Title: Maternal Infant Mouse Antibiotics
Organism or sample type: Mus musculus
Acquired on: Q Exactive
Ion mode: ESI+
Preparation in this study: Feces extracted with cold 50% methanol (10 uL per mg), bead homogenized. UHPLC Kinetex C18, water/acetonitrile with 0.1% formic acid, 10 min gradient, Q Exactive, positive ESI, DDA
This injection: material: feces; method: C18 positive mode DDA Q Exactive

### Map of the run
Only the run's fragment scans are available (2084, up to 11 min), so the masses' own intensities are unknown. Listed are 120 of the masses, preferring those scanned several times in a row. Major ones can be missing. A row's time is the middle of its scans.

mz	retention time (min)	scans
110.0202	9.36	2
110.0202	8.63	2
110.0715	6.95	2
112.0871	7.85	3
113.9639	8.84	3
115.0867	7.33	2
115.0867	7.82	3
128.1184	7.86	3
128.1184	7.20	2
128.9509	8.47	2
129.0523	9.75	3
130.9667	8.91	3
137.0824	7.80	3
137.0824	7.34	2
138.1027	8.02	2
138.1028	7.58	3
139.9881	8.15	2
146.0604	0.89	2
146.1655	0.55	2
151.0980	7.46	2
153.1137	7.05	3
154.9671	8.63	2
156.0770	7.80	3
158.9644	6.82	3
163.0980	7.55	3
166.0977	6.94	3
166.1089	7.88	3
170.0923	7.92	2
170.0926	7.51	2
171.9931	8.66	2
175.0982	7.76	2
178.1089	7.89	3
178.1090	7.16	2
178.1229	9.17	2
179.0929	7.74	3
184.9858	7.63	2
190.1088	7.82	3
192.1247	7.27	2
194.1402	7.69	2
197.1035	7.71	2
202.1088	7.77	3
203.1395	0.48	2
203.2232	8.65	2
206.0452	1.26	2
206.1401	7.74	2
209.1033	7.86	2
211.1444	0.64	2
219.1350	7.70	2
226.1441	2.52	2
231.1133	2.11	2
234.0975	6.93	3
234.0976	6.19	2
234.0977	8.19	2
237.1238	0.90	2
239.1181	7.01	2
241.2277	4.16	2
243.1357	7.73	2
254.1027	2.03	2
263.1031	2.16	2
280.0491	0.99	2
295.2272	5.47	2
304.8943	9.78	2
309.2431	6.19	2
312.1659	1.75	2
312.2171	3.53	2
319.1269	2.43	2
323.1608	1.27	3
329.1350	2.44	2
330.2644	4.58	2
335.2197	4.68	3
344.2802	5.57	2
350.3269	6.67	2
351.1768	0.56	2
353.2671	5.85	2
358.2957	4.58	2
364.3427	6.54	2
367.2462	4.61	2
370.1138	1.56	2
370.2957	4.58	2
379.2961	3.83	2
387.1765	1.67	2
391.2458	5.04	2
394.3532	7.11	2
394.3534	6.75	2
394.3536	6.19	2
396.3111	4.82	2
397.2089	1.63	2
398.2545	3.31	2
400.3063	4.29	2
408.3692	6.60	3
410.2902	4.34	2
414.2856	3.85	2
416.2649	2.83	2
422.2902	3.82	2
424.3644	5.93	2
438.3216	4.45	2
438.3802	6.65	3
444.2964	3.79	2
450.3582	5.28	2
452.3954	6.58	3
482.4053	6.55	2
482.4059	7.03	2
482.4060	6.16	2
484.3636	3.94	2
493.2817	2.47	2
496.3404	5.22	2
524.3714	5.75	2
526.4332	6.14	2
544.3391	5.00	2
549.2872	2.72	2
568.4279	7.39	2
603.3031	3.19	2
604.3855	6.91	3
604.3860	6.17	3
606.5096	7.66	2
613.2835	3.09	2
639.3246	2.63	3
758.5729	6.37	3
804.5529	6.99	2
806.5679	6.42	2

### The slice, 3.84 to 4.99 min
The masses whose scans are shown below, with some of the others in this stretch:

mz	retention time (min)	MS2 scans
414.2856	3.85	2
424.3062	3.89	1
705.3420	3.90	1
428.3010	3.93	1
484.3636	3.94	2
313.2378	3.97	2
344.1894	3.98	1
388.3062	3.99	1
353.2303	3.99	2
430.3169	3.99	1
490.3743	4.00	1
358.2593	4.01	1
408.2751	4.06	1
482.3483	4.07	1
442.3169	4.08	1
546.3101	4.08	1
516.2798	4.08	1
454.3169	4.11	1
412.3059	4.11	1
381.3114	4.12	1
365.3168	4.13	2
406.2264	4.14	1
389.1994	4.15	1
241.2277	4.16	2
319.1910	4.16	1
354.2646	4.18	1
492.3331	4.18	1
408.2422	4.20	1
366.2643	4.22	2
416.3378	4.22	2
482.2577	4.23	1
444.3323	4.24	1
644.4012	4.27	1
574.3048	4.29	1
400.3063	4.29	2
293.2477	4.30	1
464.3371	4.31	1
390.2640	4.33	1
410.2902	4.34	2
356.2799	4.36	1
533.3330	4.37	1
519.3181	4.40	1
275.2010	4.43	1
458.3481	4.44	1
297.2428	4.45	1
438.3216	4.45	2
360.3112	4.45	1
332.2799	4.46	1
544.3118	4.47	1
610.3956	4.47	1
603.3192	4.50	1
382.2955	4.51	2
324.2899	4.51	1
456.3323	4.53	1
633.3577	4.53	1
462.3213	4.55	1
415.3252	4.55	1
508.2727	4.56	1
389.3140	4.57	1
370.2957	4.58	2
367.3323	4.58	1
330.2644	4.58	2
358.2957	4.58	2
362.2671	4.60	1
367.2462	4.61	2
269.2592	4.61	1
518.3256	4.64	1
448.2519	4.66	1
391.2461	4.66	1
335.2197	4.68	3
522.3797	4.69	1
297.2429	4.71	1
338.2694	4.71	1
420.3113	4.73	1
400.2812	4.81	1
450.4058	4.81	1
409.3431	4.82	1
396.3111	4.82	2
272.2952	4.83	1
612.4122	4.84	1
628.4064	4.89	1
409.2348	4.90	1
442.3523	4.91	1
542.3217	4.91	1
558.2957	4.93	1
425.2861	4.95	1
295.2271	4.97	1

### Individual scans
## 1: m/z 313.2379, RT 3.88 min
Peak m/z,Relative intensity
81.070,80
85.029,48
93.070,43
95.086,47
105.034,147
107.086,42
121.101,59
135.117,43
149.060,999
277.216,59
Likely formula C18H32O4 ([M+H]+, ion C18H33O4+). A better scan would help confirm this.
Assigned peaks: 81.070 = C6H9+; 85.029 = C4H5O2+; 93.070 = C7H9+; 95.086 = C7H11+; 105.034 = C7H5O+; 107.086 = C8H11+; 121.101 = C9H13+; 135.117 = C10H15+; 149.060 = C9H9O2+; 277.216 = C18H29O2+

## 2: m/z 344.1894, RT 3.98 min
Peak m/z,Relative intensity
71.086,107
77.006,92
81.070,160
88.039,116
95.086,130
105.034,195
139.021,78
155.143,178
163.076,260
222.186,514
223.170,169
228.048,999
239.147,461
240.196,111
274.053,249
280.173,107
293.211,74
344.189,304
Likely formula C17H29NO4S ([M+H]+, ion C17H30NO4S+). A better scan would help confirm this.
Assigned peaks: 71.086 = C5H11+; 77.006 = C2H5OS+; 81.070 = C6H9+; 88.039 = C3H6NO2+; 95.086 = C7H11+; 105.034 = C7H5O+; 139.021 = C7H7OS+; 155.143 = C10H19O+; 163.076 = C10H11O2+; 222.186 = C14H24NO+; 223.170 = C14H23O2+; 239.147 = C14H23OS+; 240.196 = C14H26NO2+; 280.173 = C16H26NOS+; 344.189 = precursor

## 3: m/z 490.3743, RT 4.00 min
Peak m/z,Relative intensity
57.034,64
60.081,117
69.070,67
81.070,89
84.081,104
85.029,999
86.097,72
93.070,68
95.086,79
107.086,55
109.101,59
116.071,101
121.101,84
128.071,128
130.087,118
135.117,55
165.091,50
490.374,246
Best ion formula, uncertain: C26H52NO7+. A better scan would help confirm this.
Assigned peaks: 57.034 = C3H5O+; 60.081 = C3H10N+; 69.070 = C5H9+; 81.070 = C6H9+; 84.081 = C5H10N+; 85.029 = C4H5O2+; 86.097 = C5H12N+; 93.070 = C7H9+; 95.086 = C7H11+; 107.086 = C8H11+; 109.101 = C8H13+; 116.071 = C5H10NO2+; 121.101 = C9H13+; 128.071 = C6H10NO2+; 130.087 = C6H12NO2+; 135.117 = C10H15+; 165.091 = C10H13O2+; 490.374 = precursor

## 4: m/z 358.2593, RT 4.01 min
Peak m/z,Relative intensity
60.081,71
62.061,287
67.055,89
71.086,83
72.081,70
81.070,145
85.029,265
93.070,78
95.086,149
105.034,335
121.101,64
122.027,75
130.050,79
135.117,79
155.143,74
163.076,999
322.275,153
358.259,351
Best ion formula, uncertain: C19H36NO5+.
Assigned peaks: 60.081 = C3H10N+; 62.061 = C2H8NO+; 67.055 = C5H7+; 71.086 = C5H11+; 72.081 = C4H10N+; 81.070 = C6H9+; 85.029 = C4H5O2+; 93.070 = C7H9+; 95.086 = C7H11+; 105.034 = C7H5O+; 121.101 = C9H13+; 130.050 = C5H8NO3+; 135.117 = C10H15+; 155.143 = C10H19O+; 163.076 = C10H11O2+; 358.259 = precursor

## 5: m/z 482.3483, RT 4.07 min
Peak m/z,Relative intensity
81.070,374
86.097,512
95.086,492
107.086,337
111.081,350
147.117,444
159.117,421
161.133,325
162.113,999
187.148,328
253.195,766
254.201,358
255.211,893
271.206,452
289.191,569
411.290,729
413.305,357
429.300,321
Best ion formula, uncertain: C27H48NO6+. This ion alone may not settle the call.
Assigned peaks: 81.070 = C6H9+; 86.097 = C5H12N+; 95.086 = C7H11+; 107.086 = C8H11+; 111.081 = C7H11O+; 147.117 = C11H15+; 159.117 = C12H15+; 161.133 = C12H17+; 162.113 = C7H16NO3+; 187.148 = C14H19+; 253.195 = C19H25+; 255.211 = C19H27+; 411.290 = C27H39O3+; 429.300 = C27H41O4+

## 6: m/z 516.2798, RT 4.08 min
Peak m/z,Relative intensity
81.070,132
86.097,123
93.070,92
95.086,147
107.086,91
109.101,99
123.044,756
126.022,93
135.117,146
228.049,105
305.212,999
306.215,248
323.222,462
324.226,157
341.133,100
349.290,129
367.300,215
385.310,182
Likely formula C25H38O10 ([M+NH4]+, ion C25H42NO10+). A better scan would help confirm this.
Assigned peaks: 81.070 = C6H9+; 93.070 = C7H9+; 95.086 = C7H11+; 107.086 = C8H11+; 109.101 = C8H13+; 123.044 = C7H7O2+; 135.117 = C10H15+; 305.212 = C19H29O3+; 323.222 = C19H31O4+

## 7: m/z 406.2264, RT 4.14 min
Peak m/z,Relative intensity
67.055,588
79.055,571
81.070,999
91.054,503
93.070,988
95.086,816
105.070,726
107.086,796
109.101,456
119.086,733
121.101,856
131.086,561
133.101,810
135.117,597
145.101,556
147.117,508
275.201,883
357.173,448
Low-mass fragments fit 147.117 C11H15+, 145.101 C11H13+, 135.117 C10H15+, 133.101 C10H13+, 131.086 C10H11+, 121.101 C9H13+, 119.086 C9H11+, 109.101 C8H13+, 107.086 C8H11+, 105.070 C8H9+, 95.086 C7H11+, 93.070 C7H9+, 91.054 C7H7+, 81.070 C6H9+, 79.055 C6H7+, 67.055 C5H7+. Commonly read as 91.054 (benzyl or tropylium), though other structures fit. Candidate ion formulas, none certain: C19H36NO6S+, score 0.48. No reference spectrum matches.

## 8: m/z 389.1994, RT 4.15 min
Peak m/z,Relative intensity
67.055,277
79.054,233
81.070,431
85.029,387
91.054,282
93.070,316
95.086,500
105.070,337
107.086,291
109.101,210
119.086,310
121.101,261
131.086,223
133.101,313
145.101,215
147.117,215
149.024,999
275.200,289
Low-mass fragments fit 147.117 C11H15+, 145.101 C11H13+, 133.101 C10H13+, 131.086 C10H11+, 121.101 C9H13+, 119.086 C9H11+, 109.101 C8H13+, 107.086 C8H11+, 105.070 C8H9+, 95.086 C7H11+, 93.070 C7H9+, 91.054 C7H7+, 85.029 C4H5O2+, 81.070 C6H9+, 79.054 C6H7+, 67.055 C5H7+. Commonly read as 91.054 (benzyl or tropylium), though other structures fit. Candidate ion formulas, none certain: C19H33O6S+, score 0.11. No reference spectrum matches.

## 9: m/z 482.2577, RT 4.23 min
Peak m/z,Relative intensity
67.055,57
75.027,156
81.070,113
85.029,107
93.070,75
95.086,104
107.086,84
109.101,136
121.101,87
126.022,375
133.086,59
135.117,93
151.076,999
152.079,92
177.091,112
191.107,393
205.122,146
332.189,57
Likely formula C25H39NO6S ([M+H]+, ion C25H40NO6S+).
Candidates for C25H39NO6S [M+H]+, with the chance of each: CC(=CCCC1(C)CCc2cc(O)c(C)c(C)c2O1)CCCC(C)C(=O)NCCS(=O)(=O)O (in silico) 15%; not listed 85%
Assigned peaks: 67.055 = C5H7+; 75.027 = C3H7S+; 81.070 = C6H9+; 85.029 = C4H5O2+; 93.070 = C7H9+; 95.086 = C7H11+; 107.086 = C8H11+; 109.101 = C8H13+; 121.101 = C9H13+; 126.022 = C2H8NO3S+; 135.117 = C10H15+; 151.076 = C9H11O2+; 177.091 = C11H13O2+; 191.107 = C12H15O2+; 205.122 = C13H17O2+; 332.189 = C16H30NO4S+

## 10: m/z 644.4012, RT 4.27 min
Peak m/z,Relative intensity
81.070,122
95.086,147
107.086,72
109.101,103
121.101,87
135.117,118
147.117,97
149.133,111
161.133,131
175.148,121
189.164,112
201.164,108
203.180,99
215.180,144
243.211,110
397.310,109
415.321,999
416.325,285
Likely formula C33H54O11 ([M+NH4]+, ion C33H58NO11+). Likely class: Steroids and steroid derivatives.
Assigned peaks: 81.070 = C6H9+; 95.086 = C7H11+; 107.086 = C8H11+; 109.101 = C8H13+; 121.101 = C9H13+; 135.117 = C10H15+; 147.117 = C11H15+; 149.133 = C11H17+; 161.133 = C12H17+; 175.148 = C13H19+; 189.164 = C14H21+; 201.164 = C15H21+; 203.180 = C15H23+; 215.180 = C16H23+; 243.211 = C18H27+; 415.321 = C27H43O3+

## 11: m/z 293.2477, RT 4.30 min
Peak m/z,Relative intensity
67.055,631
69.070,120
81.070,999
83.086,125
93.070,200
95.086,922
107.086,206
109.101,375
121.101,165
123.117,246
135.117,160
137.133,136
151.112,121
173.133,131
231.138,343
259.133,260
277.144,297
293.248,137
A weak lead: FA 18:3 methyl ester, C19H32O2, [M+H]+.
Assigned peaks: 67.055 = C5H7+; 69.070 = C5H9+; 81.070 = C6H9+; 83.086 = C6H11+; 93.070 = C7H9+; 95.086 = C7H11+; 107.086 = C8H11+; 109.101 = C8H13+; 121.101 = C9H13+; 123.117 = C9H15+; 135.117 = C10H15+; 137.133 = C10H17+; 151.112 = C10H15O+; 293.248 = precursor

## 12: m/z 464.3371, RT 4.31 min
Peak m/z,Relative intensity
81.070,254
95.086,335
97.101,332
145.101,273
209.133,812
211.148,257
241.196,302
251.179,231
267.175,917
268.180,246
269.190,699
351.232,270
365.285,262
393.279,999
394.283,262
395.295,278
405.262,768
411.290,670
Likely formula C27H42O5 ([M+NH4]+, ion C27H46NO5+). Likely class: Steroids and steroid derivatives.
Assigned peaks: 81.070 = C6H9+; 95.086 = C7H11+; 97.101 = C7H13+; 145.101 = C11H13+; 209.133 = C16H17+; 211.148 = C16H19+; 241.196 = C18H25+; 251.179 = C19H23+; 351.232 = C24H31O2+; 365.285 = C26H37O+; 393.279 = C27H37O2+; 411.290 = C27H39O3+

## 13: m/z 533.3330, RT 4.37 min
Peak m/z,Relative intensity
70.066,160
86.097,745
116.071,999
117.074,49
Low-mass fragments fit 116.071 C5H10NO2+, 86.097 C5H12N+, 70.066 C4H8N+. Commonly read as 86.097 (leucine or isoleucine immonium), 70.066 (proline immonium), though other structures fit. No formula scored well. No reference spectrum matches.

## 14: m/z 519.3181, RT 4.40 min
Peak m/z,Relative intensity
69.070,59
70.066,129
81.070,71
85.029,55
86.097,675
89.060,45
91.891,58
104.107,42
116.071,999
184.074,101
Low-mass fragments fit 116.071 C5H10NO2+, 86.097 C5H12N+, 85.029 C4H5O2+, 81.070 C6H9+, 70.066 C4H8N+, 69.070 C5H9+. Candidate ion formulas, none certain: C27H43N4O6+, score 0.14. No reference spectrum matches.

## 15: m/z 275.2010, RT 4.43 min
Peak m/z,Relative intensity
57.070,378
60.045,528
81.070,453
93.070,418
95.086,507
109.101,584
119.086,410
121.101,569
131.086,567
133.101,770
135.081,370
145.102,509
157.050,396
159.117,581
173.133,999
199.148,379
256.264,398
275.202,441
The ion is C18H27O2+.
Assigned peaks: 57.070 = C4H9+; 81.070 = C6H9+; 93.070 = C7H9+; 95.086 = C7H11+; 109.101 = C8H13+; 119.086 = C9H11+; 121.101 = C9H13+; 131.086 = C10H11+; 133.101 = C10H13+; 135.081 = C9H11O+; 145.102 = C11H13+; 159.117 = C12H15+; 173.133 = C13H17+; 199.148 = C15H19+; 275.202 = precursor

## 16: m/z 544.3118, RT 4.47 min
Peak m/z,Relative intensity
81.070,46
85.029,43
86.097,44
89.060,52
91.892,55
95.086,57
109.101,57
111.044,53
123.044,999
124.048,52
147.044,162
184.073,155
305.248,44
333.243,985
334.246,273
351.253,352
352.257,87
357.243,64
Likely formula C27H42O10 ([M+NH4]+, ion C27H46NO10+).
Candidates for C27H42O10 [M+NH4]+, with the chance of each: O=C(O)CCCCCCCCCCCCCCc1cc(O)cc(OC2OC(C(=O)O)C(O)C(O)C2O)c1 (in silico) 15%; not listed 85%
Assigned peaks: 81.070 = C6H9+; 85.029 = C4H5O2+; 89.060 = C4H9O2+; 95.086 = C7H11+; 109.101 = C8H13+; 111.044 = C6H7O2+; 123.044 = C7H7O2+; 147.044 = C9H7O2+; 305.248 = C20H33O2+; 333.243 = C21H33O3+; 351.253 = C21H35O4+

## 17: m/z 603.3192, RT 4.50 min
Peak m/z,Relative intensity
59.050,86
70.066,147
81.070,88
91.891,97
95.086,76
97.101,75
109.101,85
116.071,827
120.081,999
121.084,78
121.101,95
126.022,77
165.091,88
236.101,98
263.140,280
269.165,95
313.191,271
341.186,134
Low-mass fragments fit 165.091 C10H13O2+, 121.101 C9H13+, 120.081 C8H10N+, 116.071 C5H10NO2+, 109.101 C8H13+, 97.101 C7H13+, 95.086 C7H11+, 81.070 C6H9+, 70.066 C4H8N+, 59.050 C3H7O+. Commonly read as 120.081 (phenylalanine immonium), though other structures fit. No formula scored well. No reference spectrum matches.

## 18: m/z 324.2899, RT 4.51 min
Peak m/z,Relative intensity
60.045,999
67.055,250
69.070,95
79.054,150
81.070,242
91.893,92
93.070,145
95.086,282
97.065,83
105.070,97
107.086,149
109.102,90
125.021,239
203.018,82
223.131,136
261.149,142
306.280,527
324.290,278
A weak lead: NAE 18:2, C20H37NO2, [M+H]+.
Assigned peaks: 60.045 = C2H6NO+; 67.055 = C5H7+; 69.070 = C5H9+; 79.054 = C6H7+; 81.070 = C6H9+; 93.070 = C7H9+; 95.086 = C7H11+; 97.065 = C6H9O+; 105.070 = C8H9+; 107.086 = C8H11+; 109.102 = C8H13+; 306.280 = C20H36NO+; 324.290 = precursor

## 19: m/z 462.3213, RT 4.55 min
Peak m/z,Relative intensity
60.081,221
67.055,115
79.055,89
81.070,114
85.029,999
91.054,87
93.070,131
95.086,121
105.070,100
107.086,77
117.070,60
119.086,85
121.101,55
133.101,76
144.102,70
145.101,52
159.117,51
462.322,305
A weak lead: CAR 20:5;O, C27H43NO5, [M+H]+.
Assigned peaks: 60.081 = C3H10N+; 67.055 = C5H7+; 79.055 = C6H7+; 81.070 = C6H9+; 85.029 = C4H5O2+; 91.054 = C7H7+; 93.070 = C7H9+; 95.086 = C7H11+; 105.070 = C8H9+; 107.086 = C8H11+; 117.070 = C9H9+; 119.086 = C9H11+; 121.101 = C9H13+; 133.101 = C10H13+; 144.102 = C7H14NO2+; 145.101 = C11H13+; 159.117 = C12H15+; 462.322 = precursor

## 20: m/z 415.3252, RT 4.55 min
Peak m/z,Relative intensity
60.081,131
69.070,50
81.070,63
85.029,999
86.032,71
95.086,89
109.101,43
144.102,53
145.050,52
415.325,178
A weak lead: CAR 16:1;O, C23H43NO5, [M+H]+. The selected precursor is its M+1 isotope peak.

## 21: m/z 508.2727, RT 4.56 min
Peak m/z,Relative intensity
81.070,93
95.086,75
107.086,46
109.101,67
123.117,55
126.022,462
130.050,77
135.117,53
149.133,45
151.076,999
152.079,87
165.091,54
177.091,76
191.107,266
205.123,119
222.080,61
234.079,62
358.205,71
Likely formula C27H41NO6S ([M+H]+, ion C27H42NO6S+). Likely class: Prenol lipids.
Candidates for C27H41NO6S [M+H]+, with the chance of each: CC(=CCCC1(C)CCc2cc(O)c(C)c(C)c2O1)CCC=C(C)CCC(=O)NCCS(=O)(=O)O (in silico) 21%; not listed 79%
Assigned peaks: 81.070 = C6H9+; 95.086 = C7H11+; 107.086 = C8H11+; 109.101 = C8H13+; 123.117 = C9H15+; 126.022 = C2H8NO3S+; 130.050 = C5H8NO3+; 135.117 = C10H15+; 149.133 = C11H17+; 151.076 = C9H11O2+; 165.091 = C10H13O2+; 177.091 = C11H13O2+; 191.107 = C12H15O2+; 205.123 = C13H17O2+; 222.080 = C8H16NO4S+; 234.079 = C9H16NO4S+; 358.205 = C18H32NO4S+

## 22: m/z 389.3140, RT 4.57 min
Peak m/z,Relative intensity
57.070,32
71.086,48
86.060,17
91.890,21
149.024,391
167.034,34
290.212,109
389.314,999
The ion is C22H42N2NaO2+. This ion alone may not settle the call.

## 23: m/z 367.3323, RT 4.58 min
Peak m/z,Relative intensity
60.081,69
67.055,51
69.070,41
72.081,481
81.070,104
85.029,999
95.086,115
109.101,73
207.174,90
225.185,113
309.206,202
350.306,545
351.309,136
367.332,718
A weak lead: FA 18:2;O amide of putrescine, C22H42N2O2, [M+H]+.
Assigned peaks: 60.081 = C3H10N+; 67.055 = C5H7+; 69.070 = C5H9+; 72.081 = C4H10N+; 81.070 = C6H9+; 85.029 = C4H5O2+; 95.086 = C7H11+; 109.101 = C8H13+; 207.174 = C14H23O+; 225.185 = C14H25O2+; 350.306 = C22H40NO2+; 367.332 = precursor

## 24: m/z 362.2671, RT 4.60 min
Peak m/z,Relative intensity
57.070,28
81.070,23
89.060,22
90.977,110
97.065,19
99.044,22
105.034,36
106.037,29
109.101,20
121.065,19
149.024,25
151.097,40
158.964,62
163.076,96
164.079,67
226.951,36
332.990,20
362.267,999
Low-mass fragments fit 151.097 C6H15O4+, 121.065 C8H9O+, 109.101 C8H13+, 99.044 C5H7O2+, 97.065 C6H9O+, 89.060 C4H9O2+, 81.070 C6H9+, 57.070 C4H9+. Commonly read as 89.060 (polyethylene glycol unit), though other structures fit. No formula scored well. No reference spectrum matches.

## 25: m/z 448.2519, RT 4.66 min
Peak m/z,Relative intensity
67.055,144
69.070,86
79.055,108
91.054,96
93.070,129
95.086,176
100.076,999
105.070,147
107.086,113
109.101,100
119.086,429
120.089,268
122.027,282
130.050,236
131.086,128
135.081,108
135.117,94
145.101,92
Candidate ion formulas, none certain: C25H38NO4S+, score 0.87. Top candidate: [M+H]+ of C25H37NO4S. Assuming C25H38NO4S+: assigned product ions: 145.101 C11H13+, 135.117 C10H15+, 135.081 C9H11O+, 131.086 C10H11+, 130.050 C5H8NO3+, 122.027 C3H8NO2S+, 119.086 C9H11+, 109.101 C8H13+, 107.086 C8H11+, 105.070 C8H9+, 100.076 C5H10NO+, 95.086 C7H11+, 93.070 C7H9+, 91.054 C7H7+, 79.055 C6H7+, 69.070 C5H9+, 67.055 C5H7+. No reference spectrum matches.

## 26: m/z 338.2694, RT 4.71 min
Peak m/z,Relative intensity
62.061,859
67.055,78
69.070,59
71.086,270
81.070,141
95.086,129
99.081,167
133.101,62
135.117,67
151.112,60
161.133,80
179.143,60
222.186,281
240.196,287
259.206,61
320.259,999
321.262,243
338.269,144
Likely the lipid NAE 18:3;O (C20H35NO3, [M+H]+).
Assigned peaks: 62.061 = C2H8NO+; 67.055 = C5H7+; 69.070 = C5H9+; 71.086 = C5H11+; 81.070 = C6H9+; 95.086 = C7H11+; 99.081 = C6H11O+; 133.101 = C10H13+; 135.117 = C10H15+; 151.112 = C10H15O+; 161.133 = C12H17+; 179.143 = C12H19O+; 222.186 = C14H24NO+; 240.196 = C14H26NO2+; 259.206 = C18H27O+; 320.259 = C20H34NO2+; 338.269 = precursor

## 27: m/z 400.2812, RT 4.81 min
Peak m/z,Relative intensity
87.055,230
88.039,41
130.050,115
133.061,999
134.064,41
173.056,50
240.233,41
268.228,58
[M+H]+ of C20H37N3O5; a weak lead is CCCCCCCCCCCCCC(=O)NCC(=O)NC(CC(N)=O)C(=O)O or something close to it. Likely class: Carboxylic acids and derivatives.
Assigned peaks: 87.055 = C3H7N2O+; 88.039 = C3H6NO2+; 130.050 = C5H8NO3+; 133.061 = C4H9N2O3+; 173.056 = C6H9N2O4+; 240.233 = C15H30NO+; 268.228 = C16H30NO2+

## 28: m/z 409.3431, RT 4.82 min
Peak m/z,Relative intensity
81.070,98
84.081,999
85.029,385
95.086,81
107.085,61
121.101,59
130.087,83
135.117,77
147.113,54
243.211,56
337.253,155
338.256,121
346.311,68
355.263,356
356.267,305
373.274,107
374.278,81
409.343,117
Likely formula C24H44N2O3 ([M+H]+, ion C24H45N2O3+). Likely class: Carboxylic acids and derivatives.
Assigned peaks: 81.070 = C6H9+; 84.081 = C5H10N+; 85.029 = C4H5O2+; 95.086 = C7H11+; 107.085 = C8H11+; 121.101 = C9H13+; 130.087 = C6H12NO2+; 135.117 = C10H15+; 147.113 = C6H15N2O2+; 338.256 = C19H34N2O3+•; 346.311 = C23H40NO+; 409.343 = precursor

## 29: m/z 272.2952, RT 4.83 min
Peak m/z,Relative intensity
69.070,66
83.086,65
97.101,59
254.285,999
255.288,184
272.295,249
A weak lead: SPB 17:0;O, C17H37NO, [M+H]+.
Assigned peaks: 69.070 = C5H9+; 83.086 = C6H11+; 97.101 = C7H13+; 254.285 = C17H36N+; 272.295 = precursor

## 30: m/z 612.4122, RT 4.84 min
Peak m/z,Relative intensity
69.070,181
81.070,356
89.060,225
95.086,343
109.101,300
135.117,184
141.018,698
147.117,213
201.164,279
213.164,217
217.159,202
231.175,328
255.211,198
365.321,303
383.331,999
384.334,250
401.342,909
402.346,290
Likely formula C33H54O9 ([M+NH4]+, ion C33H58NO9+). Likely class: Steroids and steroid derivatives.
Assigned peaks: 69.070 = C5H9+; 81.070 = C6H9+; 95.086 = C7H11+; 109.101 = C8H13+; 135.117 = C10H15+; 141.018 = C6H5O4+; 147.117 = C11H15+; 201.164 = C15H21+; 213.164 = C16H21+; 217.159 = C15H21O+; 231.175 = C16H23O+; 255.211 = C19H27+; 383.331 = C27H43O+; 401.342 = C27H45O2+

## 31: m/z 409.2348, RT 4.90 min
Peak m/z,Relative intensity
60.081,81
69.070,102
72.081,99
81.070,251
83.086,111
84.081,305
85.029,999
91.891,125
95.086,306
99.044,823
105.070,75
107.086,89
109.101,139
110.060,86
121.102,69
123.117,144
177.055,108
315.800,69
Low-mass fragments fit 123.117 C9H15+, 121.102 C9H13+, 110.060 C6H8NO+, 109.101 C8H13+, 107.086 C8H11+, 105.070 C8H9+, 99.044 C5H7O2+, 95.086 C7H11+, 85.029 C4H5O2+, 84.081 C5H10N+, 83.086 C6H11+, 81.070 C6H9+, 72.081 C4H10N+, 69.070 C5H9+, 60.081 C3H10N+. Commonly read as 85.029 (the acylcarnitine marker), 84.081 (lysine or pipecolate immonium), though other structures fit. No formula scored well. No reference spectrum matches.

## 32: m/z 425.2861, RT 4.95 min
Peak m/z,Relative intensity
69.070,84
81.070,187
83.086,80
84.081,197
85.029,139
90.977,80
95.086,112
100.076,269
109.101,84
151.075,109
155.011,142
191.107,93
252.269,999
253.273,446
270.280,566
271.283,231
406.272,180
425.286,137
Low-mass fragments fit 109.101 C8H13+, 100.076 C5H10NO+, 95.086 C7H11+, 85.029 C4H5O2+, 84.081 C5H10N+, 83.086 C6H11+, 81.070 C6H9+, 69.070 C5H9+. Commonly read as 84.081 (lysine or pipecolate immonium), though other structures fit. No formula scored well. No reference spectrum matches.

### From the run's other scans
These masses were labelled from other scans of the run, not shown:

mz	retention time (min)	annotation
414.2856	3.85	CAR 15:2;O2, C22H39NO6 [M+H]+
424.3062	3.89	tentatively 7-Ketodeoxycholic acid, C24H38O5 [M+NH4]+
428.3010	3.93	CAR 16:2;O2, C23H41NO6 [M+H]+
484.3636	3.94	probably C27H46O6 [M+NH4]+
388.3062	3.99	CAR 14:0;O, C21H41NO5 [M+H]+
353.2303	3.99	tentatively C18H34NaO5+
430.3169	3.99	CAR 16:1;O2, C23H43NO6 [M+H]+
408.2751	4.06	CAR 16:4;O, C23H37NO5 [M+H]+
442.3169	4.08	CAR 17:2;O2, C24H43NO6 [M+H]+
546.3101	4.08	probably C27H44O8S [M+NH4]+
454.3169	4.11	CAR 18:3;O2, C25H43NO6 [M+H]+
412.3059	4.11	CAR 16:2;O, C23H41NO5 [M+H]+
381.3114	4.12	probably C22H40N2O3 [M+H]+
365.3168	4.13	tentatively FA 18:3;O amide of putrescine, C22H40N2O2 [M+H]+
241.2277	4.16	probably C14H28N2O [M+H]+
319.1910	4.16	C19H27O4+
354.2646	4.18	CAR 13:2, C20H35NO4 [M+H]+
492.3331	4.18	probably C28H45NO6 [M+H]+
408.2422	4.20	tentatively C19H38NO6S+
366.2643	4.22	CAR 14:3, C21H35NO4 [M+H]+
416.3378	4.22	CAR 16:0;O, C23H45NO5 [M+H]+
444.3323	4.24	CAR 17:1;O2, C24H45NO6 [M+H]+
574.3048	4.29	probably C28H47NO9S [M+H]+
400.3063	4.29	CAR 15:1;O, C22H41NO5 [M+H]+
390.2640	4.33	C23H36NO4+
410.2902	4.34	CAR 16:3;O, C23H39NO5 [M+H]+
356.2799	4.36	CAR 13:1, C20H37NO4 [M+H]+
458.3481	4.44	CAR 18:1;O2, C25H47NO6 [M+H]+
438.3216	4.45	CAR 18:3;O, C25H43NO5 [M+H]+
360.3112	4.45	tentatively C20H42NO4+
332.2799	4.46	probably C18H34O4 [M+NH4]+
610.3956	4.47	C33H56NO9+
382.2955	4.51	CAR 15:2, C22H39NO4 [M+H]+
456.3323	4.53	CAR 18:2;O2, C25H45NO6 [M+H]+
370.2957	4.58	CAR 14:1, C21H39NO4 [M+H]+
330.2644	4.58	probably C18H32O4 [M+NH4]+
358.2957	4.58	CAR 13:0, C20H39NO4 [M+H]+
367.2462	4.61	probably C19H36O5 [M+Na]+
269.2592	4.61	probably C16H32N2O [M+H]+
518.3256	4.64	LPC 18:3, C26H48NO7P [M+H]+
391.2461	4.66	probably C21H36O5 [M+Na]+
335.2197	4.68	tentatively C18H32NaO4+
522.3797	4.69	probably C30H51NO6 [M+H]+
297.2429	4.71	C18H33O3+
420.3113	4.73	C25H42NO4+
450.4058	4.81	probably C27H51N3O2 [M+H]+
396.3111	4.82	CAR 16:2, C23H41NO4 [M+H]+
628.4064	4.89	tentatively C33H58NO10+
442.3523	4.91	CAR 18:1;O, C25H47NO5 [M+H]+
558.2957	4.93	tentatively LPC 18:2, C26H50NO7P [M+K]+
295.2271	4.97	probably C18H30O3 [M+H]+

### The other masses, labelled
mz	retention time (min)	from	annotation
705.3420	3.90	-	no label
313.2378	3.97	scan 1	probably C18H32O4 [M+H]+
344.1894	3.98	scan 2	probably C17H29NO4S [M+H]+
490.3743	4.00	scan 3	tentatively C26H52NO7+
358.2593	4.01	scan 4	tentatively C19H36NO5+
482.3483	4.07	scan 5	tentatively C27H48NO6+
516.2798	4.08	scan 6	probably C25H38O10 [M+NH4]+
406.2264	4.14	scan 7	no label
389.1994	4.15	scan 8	no label
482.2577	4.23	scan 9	probably C25H39NO6S [M+H]+
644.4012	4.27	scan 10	probably C33H54O11 [M+NH4]+
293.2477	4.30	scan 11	tentatively FA 18:3 methyl ester, C19H32O2 [M+H]+
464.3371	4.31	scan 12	probably C27H42O5 [M+NH4]+
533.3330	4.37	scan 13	no label
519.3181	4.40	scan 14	no label
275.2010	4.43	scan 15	C18H27O2+
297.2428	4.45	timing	probably [M+H-H2O]+ of the molecule that gives 332.2799 (C18H34O4)
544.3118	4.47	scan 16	probably C27H42O10 [M+NH4]+
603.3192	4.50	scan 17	no label
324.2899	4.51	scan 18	tentatively NAE 18:2, C20H37NO2 [M+H]+
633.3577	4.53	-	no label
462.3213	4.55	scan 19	tentatively CAR 20:5;O, C27H43NO5 [M+H]+
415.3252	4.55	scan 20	perhaps an isotope peak of C23H44NO5+
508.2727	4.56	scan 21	probably C27H41NO6S [M+H]+
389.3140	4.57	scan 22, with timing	probably [M+Na]+ of the molecule that gives 367.3323 (tentatively FA 18:2;O amide of putrescine)
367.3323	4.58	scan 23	tentatively FA 18:2;O amide of putrescine, C22H42N2O2 [M+H]+
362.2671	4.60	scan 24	no label
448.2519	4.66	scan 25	no label
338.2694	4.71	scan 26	likely NAE 18:3;O, C20H35NO3 [M+H]+
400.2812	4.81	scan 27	tentatively CCCCCCCCCCCCCC(=O)NCC(=O)NC(CC(N)=O)C(=O)O or an isomer, C20H37N3O5 [M+H]+
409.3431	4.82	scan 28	probably C24H44N2O3 [M+H]+
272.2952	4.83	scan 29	tentatively SPB 17:0;O, C17H37NO [M+H]+
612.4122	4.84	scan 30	probably C33H54O9 [M+NH4]+
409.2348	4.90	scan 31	no label
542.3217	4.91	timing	probably [M+Na]+ of the molecule that gives 558.2957 (tentatively LPC 18:2)
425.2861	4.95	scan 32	no label

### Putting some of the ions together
- At 4.46 min, 2 masses probably come from one molecule, C18H34O4: 332.2799 [M+NH4]+ and 297.2428 [M+H-H2O]+.
- At 4.58 min, 2 masses probably come from one molecule, tentatively FA 18:2;O amide of putrescine (C22H42N2O2): 367.3323 [M+H]+ and 389.3140 [M+Na]+.
- At 4.93 min, 2 masses probably come from one molecule, tentatively LPC 18:2 (C26H50NO7P): 558.2957 [M+K]+ and 542.3217 [M+Na]+.